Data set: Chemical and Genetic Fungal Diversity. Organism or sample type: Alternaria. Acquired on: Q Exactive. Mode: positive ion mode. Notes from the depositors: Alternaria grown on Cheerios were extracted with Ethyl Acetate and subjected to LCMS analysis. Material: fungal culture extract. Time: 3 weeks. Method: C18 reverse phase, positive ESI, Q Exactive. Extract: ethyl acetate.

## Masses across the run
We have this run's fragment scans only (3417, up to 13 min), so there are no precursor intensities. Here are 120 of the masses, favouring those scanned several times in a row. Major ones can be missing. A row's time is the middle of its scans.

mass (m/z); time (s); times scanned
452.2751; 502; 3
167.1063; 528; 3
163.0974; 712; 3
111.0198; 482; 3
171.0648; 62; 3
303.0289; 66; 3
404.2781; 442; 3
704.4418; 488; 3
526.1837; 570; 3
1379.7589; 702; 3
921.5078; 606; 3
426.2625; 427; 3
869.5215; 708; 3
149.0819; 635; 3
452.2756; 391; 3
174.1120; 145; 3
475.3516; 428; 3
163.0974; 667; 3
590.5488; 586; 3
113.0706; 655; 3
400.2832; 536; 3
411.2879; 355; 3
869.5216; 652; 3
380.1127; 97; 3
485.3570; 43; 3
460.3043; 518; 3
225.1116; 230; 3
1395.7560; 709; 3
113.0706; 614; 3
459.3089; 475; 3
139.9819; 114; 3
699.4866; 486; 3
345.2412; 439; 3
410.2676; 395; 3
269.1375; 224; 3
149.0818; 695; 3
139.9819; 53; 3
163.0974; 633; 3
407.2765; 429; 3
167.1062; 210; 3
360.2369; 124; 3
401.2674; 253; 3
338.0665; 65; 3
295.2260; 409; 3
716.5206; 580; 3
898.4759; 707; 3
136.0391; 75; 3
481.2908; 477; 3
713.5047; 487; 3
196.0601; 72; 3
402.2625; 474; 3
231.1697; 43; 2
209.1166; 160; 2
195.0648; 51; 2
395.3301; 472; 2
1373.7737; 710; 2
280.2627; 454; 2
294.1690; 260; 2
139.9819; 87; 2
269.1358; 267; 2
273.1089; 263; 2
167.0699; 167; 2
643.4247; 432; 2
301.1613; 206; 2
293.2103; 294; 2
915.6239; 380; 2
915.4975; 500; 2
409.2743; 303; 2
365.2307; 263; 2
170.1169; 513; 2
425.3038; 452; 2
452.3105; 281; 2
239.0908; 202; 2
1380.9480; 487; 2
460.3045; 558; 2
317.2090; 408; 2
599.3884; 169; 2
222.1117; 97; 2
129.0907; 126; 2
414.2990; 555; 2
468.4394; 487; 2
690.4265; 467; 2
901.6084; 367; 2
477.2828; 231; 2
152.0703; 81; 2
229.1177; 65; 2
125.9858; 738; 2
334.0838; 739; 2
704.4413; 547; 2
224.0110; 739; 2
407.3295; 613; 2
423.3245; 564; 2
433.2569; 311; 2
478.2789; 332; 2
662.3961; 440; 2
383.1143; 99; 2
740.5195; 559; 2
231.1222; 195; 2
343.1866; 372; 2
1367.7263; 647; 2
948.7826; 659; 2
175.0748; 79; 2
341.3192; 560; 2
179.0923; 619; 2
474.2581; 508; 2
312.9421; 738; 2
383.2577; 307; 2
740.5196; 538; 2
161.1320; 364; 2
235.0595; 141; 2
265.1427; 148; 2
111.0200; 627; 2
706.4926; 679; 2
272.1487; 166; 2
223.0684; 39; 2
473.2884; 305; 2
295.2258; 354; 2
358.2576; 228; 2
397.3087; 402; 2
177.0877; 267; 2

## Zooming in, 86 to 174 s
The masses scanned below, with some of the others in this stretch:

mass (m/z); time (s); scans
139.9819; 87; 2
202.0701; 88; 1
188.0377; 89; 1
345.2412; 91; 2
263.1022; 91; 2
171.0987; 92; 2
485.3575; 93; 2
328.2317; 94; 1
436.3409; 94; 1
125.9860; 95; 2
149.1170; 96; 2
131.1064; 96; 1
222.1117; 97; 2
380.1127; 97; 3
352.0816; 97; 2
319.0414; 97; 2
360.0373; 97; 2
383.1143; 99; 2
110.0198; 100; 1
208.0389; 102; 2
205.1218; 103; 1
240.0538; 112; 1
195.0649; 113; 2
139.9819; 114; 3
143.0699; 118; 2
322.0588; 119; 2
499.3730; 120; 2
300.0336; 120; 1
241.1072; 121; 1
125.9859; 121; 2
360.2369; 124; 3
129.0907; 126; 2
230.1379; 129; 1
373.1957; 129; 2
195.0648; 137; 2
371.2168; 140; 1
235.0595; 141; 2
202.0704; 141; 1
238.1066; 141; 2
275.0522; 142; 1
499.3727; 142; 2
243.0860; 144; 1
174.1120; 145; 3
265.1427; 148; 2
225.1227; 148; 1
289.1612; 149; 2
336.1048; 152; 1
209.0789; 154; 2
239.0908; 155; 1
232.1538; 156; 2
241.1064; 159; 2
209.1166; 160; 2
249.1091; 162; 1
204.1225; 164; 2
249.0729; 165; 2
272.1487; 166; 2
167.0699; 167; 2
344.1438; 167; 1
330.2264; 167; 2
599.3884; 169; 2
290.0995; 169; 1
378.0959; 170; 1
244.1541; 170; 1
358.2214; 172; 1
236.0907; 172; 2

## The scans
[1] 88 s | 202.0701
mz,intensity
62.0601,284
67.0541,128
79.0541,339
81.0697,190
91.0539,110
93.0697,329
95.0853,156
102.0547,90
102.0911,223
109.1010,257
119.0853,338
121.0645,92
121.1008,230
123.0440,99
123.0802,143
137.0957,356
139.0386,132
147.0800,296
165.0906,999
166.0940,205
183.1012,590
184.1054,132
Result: Best ion formula, uncertain: C8H12NO5+. This scan alone may not settle the call. Some main peaks are unassigned, so the spectrum may be mixed.

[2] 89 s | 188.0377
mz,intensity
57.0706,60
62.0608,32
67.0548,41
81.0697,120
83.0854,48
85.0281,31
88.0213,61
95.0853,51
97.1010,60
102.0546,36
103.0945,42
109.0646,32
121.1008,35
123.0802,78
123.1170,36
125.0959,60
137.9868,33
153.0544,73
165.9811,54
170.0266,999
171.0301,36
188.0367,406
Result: Tentative formulas, best first: C7H10NO3S+, score 0.25. Losses from the precursor: H2O to 170.0266. Small ions: 81.0697 C6H9+.

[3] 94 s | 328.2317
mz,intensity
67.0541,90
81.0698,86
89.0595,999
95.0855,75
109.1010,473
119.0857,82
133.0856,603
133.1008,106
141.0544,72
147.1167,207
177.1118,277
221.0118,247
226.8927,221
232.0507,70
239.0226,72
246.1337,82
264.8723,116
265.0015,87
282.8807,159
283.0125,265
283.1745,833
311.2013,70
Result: Best ion formula, uncertain: C14H34NO7+. This scan alone may not settle the call. (p = 0.68).
Possible structures for C14H30O7 [M+NH4]+ (probability): 18% CCOCCOCCOCCOCCOCCOCCO; 4% CCC(O)COCCOCCOCCOCCOCCO; 78% none of these
Assigned peaks: 67.0541 C5H7+; 81.0698 C6H9+; 89.0595 C4H9O2+; 95.0855 C7H11+; 109.1010 C8H13+; 119.0857 C9H11+; 133.0856 C6H13O3+; 133.1008 C10H13+; 141.0544 C7H9O3+; 147.1167 C11H15+; 177.1118 C8H17O4+; 283.1745 C12H27O7+ (loss of C2H7N)

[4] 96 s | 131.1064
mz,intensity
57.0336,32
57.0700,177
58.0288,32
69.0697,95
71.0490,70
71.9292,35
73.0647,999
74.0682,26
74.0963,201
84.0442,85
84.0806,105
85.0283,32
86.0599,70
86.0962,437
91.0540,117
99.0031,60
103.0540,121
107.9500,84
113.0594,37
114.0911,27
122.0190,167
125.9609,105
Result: Small ions: 86.0962 C5H12N+, 86.0599 C4H8NO+, 84.0806 C5H10N+, 74.0963 C4H12N+, 73.0647 C4H9O+, 71.0490 C4H7O+, 69.0697 C5H9+, 57.0700 C4H9+. Possible markers: 86.0962 (leucine or isoleucine immonium).

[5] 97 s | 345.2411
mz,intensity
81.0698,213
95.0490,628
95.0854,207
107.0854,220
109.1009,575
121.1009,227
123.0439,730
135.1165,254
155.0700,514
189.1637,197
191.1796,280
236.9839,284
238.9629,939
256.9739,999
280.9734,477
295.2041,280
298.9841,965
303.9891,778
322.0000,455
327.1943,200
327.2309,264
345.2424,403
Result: Composition C22H33O3+; not identified further. (p = 1.00).
Assigned peaks: 81.0698 C6H9+; 95.0490 C6H7O+; 95.0854 C7H11+; 107.0854 C8H11+; 109.1009 C8H13+; 123.0439 C7H7O2+; 135.1165 C10H15+; 155.0700 C8H11O3+; 189.1637 C14H21+; 191.1796 C14H23+; 295.2041 C21H27O+; 327.2309 C22H31O2+ (loss of H2O); 345.2424 precursor

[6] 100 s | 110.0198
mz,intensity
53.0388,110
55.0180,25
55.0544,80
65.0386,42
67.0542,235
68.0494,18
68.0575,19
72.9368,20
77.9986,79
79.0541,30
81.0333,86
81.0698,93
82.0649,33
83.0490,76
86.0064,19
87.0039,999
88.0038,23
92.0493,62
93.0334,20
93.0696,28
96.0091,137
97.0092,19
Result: Not annotated.

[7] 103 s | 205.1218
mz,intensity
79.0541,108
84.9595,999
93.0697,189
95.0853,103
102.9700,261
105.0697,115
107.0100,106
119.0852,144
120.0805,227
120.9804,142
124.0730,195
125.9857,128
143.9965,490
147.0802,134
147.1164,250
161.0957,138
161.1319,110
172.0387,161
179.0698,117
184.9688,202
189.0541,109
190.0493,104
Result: Losses from the precursor: CO2 to 161.1319. Small ions: 161.1319 C12H17+, 147.1164 C11H15+, 119.0852 C9H11+, 105.0697 C8H9+, 95.0853 C7H11+, 93.0697 C7H9+, 79.0541 C6H7+.

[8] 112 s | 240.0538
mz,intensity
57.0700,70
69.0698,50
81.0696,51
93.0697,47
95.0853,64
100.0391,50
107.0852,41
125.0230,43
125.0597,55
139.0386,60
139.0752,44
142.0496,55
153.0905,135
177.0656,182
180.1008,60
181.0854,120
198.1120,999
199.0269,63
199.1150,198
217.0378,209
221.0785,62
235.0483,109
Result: Small ions: 125.0597 C7H9O2+, 100.0391 C4H6NO2+, 95.0853 C7H11+, 81.0696 C6H9+, 57.0700 C4H9+.

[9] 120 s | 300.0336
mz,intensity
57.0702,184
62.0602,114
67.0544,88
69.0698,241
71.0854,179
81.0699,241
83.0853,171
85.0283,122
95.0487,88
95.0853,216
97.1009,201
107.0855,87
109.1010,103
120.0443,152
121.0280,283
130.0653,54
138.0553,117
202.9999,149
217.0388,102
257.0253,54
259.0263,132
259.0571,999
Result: Small ions: 130.0653 C9H8N+, 97.1009 C7H13+, 95.0853 C7H11+, 95.0487 C6H7O+, 85.0283 C4H5O2+, 83.0853 C6H11+, 81.0699 C6H9+, 71.0854 C5H11+, 69.0698 C5H9+, 67.0544 C5H7+, 62.0602 C2H8NO+, 57.0702 C4H9+.

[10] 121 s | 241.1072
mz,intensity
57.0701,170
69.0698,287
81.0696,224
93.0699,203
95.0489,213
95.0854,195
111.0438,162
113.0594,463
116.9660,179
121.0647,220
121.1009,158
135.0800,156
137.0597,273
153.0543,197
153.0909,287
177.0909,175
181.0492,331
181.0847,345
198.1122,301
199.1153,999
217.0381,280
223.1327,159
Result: Best ion formula, uncertain: C12H17O5+. This scan alone may not settle the call. (p = 0.64).
Assigned peaks: 57.0701 C4H9+; 69.0698 C5H9+; 81.0696 C6H9+; 93.0699 C7H9+; 95.0489 C6H7O+; 95.0854 C7H11+; 111.0438 C6H7O2+; 113.0594 C6H9O2+; 121.0647 C8H9O+; 135.0800 C9H11O+; 137.0597 C8H9O2+; 153.0543 C8H9O3+ (loss of C4H8O2); 153.0909 C9H13O2+ (loss of C3H4O3); 177.0909 C11H13O2+ (loss of CH2O2 + H2O); 181.0492 C9H9O4+ (loss of C3H8O); 181.0847 C10H13O3+ (loss of C2H4O2)

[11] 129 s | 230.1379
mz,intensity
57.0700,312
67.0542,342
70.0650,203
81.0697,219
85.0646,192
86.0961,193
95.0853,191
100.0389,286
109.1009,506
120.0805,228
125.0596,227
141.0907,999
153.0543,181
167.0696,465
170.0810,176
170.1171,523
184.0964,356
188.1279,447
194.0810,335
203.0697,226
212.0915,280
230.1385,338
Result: Ion C11H20NO4+, likely [M+H]+ of C11H19NO4; structure open. (p = 0.84).
Assigned peaks: 57.0700 C4H9+; 67.0542 C5H7+; 70.0650 C4H8N+; 81.0697 C6H9+; 85.0646 C5H9O+; 86.0961 C5H12N+; 95.0853 C7H11+; 100.0389 C4H6NO2+; 109.1009 C8H13+; 120.0805 C8H10N+; 125.0596 C7H9O2+; 141.0907 C8H13O2+ (loss of C3H7NO2); 153.0543 C8H9O3+; 167.0696 C9H11O3+; 170.0810 C8H12NO3+ (loss of C3H8O); 170.1171 C9H16NO2+ (loss of C2H4O2); 184.0964 C9H14NO3+ (loss of C2H6O); 188.1279 C9H18NO3+ (loss of C2H2O); 230.1385 precursor

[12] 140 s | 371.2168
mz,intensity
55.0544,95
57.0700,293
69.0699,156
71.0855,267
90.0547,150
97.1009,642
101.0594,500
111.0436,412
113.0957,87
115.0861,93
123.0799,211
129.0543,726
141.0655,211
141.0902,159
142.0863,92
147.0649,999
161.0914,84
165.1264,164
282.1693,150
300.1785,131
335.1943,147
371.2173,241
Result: Tentative formulas, best first: C18H31N2O6+, score 0.70. Top candidate: [M+H]+ of C18H30N2O6. Assuming C18H31N2O6+: peaks explained: 282.1693 C15H24NO4+, 165.1264 C11H17O+, 161.0914 C6H13N2O3+, 147.0649 C6H11O4+, 142.0863 C7H12NO2+, 141.0902 C8H13O2+, 141.0655 C6H9N2O2+, 129.0543 C6H9O3+, 123.0799 C8H11O+, 115.0861 C5H11N2O+, 113.0957 C7H13O+, 111.0436 C6H7O2+, 101.0594 C5H9O2+, 97.1009 C7H13+, 90.0547 C3H8NO2+, 71.0855 C5H11+, 69.0699 C5H9+, 57.0700 C4H9+, 55.0544 C4H7+.

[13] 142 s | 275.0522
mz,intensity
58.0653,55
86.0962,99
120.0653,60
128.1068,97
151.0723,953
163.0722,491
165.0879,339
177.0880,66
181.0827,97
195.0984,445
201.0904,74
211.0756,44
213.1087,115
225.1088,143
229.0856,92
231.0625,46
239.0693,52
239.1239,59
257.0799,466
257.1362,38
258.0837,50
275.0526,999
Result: Small ions: 120.0653 C4H10NO3+, 58.0653 C3H8N+.

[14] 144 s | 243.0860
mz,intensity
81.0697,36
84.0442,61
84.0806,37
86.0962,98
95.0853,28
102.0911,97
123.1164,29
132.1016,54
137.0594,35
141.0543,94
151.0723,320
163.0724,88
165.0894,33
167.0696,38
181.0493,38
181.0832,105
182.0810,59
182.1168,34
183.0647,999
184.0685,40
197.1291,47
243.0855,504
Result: Best ion formula, uncertain: C11H15O6+. (p = 0.51).
Assigned peaks: 141.0543 C7H9O3+; 183.0647 C9H11O4+ (loss of C2H4O2); 243.0855 precursor

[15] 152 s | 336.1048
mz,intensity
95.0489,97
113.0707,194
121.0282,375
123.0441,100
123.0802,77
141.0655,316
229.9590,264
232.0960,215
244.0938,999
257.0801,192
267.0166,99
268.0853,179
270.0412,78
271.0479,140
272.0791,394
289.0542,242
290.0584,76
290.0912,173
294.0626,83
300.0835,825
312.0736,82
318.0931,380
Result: Losses from the precursor: 2 H2O to 300.0835. Small ions: 141.0655 C6H9N2O2+, 123.0802 C8H11O+, 123.0441 C7H7O2+, 113.0707 C5H9N2O+, 95.0489 C6H7O+.

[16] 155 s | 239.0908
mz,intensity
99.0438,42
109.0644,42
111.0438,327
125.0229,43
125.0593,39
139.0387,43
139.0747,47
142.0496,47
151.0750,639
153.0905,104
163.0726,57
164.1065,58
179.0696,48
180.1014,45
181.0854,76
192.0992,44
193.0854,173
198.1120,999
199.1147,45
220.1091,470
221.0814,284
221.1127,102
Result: Ion C12H15O5+, likely [M+H]+ of C12H14O5; structure open.

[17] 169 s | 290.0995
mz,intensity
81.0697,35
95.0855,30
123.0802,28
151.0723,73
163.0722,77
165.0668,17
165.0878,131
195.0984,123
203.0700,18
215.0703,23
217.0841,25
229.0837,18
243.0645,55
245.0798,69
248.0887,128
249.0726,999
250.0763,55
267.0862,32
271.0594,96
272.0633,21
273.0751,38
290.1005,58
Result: Best ion formula, uncertain: C13H17NNaO5+. Another ion of the same compound would help confirm this. (p = 0.79).
Assigned peaks: 151.0723 C7H12NaO2+; 163.0722 C8H12NaO2+; 165.0878 C8H14NaO2+; 248.0887 C11H15NNaO4+ (loss of C2H2O); 249.0726 C11H14NaO5+ (loss of C2H3N); 290.1005 precursor

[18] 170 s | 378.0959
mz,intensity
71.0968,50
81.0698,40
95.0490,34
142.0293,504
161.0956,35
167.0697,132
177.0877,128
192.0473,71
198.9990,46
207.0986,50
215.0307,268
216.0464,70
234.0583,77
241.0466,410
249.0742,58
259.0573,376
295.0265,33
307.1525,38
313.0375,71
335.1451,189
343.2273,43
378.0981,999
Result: Best ion formula, uncertain: C16H21NNaO6S+. (p = 0.51).
Assigned peaks: 81.0698 C6H9+; 95.0490 C6H7O+; 161.0956 C11H13O+; 167.0697 C9H11O3+; 177.0877 C9H14NaO2+; 207.0986 C10H16NaO3+; 215.0307 C10H8NaO4+; 234.0583 C12H12NO2S+; 241.0466 C12H10NaO4+; 249.0742 C13H13O5+; 259.0573 C12H12NaO5+; 295.0265 C13H11O6S+; 378.0981 precursor

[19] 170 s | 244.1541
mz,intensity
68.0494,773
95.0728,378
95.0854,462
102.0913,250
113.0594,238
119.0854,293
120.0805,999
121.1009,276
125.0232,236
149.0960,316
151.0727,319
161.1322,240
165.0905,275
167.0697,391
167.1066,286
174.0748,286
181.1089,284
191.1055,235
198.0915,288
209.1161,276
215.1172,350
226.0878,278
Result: Best ion formula, uncertain: C12H22NO4+. (p = 0.60).
Assigned peaks: 95.0854 C7H11+; 113.0594 C6H9O2+; 119.0854 C9H11+; 125.0232 C6H5O3+; 149.0960 C10H13O+; 165.0905 C10H13O2+; 167.0697 C9H11O3+; 167.1066 C10H15O2+ (loss of C2H7NO2); 174.0748 C7H12NO4+ (loss of C5H10); 181.1089 C10H15NO2+•; 191.1055 C12H15O2+ (loss of 2 H2O + NH3); 209.1161 C12H17O3+ (loss of H2O + NH3)

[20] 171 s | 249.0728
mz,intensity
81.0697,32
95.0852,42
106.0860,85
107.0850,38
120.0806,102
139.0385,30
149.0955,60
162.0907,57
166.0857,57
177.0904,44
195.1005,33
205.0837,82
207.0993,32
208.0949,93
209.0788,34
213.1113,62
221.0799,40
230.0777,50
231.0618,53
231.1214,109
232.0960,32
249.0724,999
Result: Losses from the precursor: H2O to 231.0618, CO2 to 205.0837. Small ions: 149.0955 C10H13O+, 139.0385 C7H7O3+, 107.0850 C8H11+, 106.0860 C4H12NO2+, 95.0852 C7H11+, 81.0697 C6H9+.

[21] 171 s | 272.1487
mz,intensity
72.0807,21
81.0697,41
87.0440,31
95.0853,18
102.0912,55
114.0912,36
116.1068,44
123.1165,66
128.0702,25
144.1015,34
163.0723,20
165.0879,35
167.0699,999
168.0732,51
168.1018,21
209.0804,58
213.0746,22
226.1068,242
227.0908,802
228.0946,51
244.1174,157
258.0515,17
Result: Best ion formula, uncertain: C13H22NO5+. (p = 0.51).
Assigned peaks: 81.0697 C6H9+; 123.1165 C9H15+; 167.0699 C9H11O3+; 209.0804 C11H13O4+; 226.1068 C11H16NO4+ (loss of C2H6O); 227.0908 C11H15O5+ (loss of C2H7N); 244.1174 C11H18NO5+ (loss of C2H4)

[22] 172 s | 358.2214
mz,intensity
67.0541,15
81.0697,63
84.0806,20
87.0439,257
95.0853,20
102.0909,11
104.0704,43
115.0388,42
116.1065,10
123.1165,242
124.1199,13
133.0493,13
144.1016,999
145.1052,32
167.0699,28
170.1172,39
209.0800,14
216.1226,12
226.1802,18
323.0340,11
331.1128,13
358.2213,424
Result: Ion C18H32NO6+, likely [M+H]+ of C18H31NO6; structure open. (p = 0.71).
Assigned peaks: 81.0697 C6H9+; 87.0439 C4H7O2+; 104.0704 C4H10NO2+; 115.0388 C5H7O3+; 123.1165 C9H15+; 144.1016 C7H14NO2+; 358.2213 precursor

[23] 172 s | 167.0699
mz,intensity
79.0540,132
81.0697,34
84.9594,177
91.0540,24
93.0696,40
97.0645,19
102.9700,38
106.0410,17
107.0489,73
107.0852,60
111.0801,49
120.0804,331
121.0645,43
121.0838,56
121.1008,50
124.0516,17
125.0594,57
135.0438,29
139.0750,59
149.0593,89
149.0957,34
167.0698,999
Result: Losses from the precursor: H2O to 149.0593, CO to 139.0750, C2H2O to 125.0594, C2H4O2 to 107.0489. Small ions: 125.0594 C7H9O2+, 121.0645 C8H9O+, 111.0801 C7H11O+, 107.0852 C8H11+, 107.0489 C7H7O+, 97.0645 C6H9O+, 93.0696 C7H9+, 91.0540 C7H7+, 81.0697 C6H9+, 79.0540 C6H7+.

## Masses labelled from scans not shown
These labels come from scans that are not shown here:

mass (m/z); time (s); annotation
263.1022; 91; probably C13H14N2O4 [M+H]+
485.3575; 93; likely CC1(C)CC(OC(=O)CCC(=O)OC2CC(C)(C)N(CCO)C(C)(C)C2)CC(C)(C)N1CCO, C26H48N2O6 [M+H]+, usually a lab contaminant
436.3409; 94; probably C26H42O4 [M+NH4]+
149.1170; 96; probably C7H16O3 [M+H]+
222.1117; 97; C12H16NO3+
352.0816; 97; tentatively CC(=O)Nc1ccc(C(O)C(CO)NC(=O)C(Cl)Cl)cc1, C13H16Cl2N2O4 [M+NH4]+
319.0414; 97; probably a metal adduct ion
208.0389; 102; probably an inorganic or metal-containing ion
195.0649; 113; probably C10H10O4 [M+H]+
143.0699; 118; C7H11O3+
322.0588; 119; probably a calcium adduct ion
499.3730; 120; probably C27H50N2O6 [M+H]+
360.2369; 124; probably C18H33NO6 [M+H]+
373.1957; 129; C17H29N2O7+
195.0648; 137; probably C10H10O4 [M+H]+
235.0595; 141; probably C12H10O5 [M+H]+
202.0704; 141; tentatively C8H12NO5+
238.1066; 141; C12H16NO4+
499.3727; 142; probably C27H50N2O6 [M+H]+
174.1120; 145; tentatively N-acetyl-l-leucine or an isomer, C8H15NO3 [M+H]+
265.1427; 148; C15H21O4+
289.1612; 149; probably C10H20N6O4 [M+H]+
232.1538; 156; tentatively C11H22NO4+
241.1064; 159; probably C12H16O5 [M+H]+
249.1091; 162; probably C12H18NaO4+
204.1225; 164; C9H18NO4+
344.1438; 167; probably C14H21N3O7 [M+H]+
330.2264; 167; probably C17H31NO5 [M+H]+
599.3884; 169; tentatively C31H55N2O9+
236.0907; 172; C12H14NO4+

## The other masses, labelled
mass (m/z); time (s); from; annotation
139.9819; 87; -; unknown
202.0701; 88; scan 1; tentatively C8H12NO5+ (the spectrum may be mixed)
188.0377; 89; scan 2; unknown
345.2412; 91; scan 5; C22H33O3+
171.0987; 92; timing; probably [M+Na]+ of the molecule that gives 149.1170 (C7H16O3)
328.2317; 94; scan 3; tentatively C14H34NO7+
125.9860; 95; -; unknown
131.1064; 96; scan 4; unknown
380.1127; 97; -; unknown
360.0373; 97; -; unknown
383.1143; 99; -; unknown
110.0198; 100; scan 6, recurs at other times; unknown (perhaps background, or a peak's tail)
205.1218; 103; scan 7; unknown
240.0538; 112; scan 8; unknown
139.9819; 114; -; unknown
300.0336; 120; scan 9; unknown
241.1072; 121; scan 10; tentatively C12H17O5+
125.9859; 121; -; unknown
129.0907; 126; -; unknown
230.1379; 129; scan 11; probably C11H19NO4 [M+H]+
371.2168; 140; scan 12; unknown
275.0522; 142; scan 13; unknown
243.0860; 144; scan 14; tentatively C11H15O6+
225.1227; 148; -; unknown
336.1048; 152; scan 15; unknown
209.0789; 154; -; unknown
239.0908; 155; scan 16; probably C12H14O5 [M+H]+
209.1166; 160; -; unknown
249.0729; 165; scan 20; unknown
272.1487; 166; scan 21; tentatively C13H22NO5+
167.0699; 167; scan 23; unknown
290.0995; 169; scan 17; tentatively C13H17NNaO5+
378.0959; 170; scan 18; tentatively C16H21NNaO6S+
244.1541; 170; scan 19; tentatively C12H22NO4+
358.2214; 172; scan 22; probably C18H31NO6 [M+H]+

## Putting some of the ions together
- At 96 s, 2 masses probably come from one molecule, C7H16O3: 149.1170 [M+H]+ and 171.0987 [M+Na]+.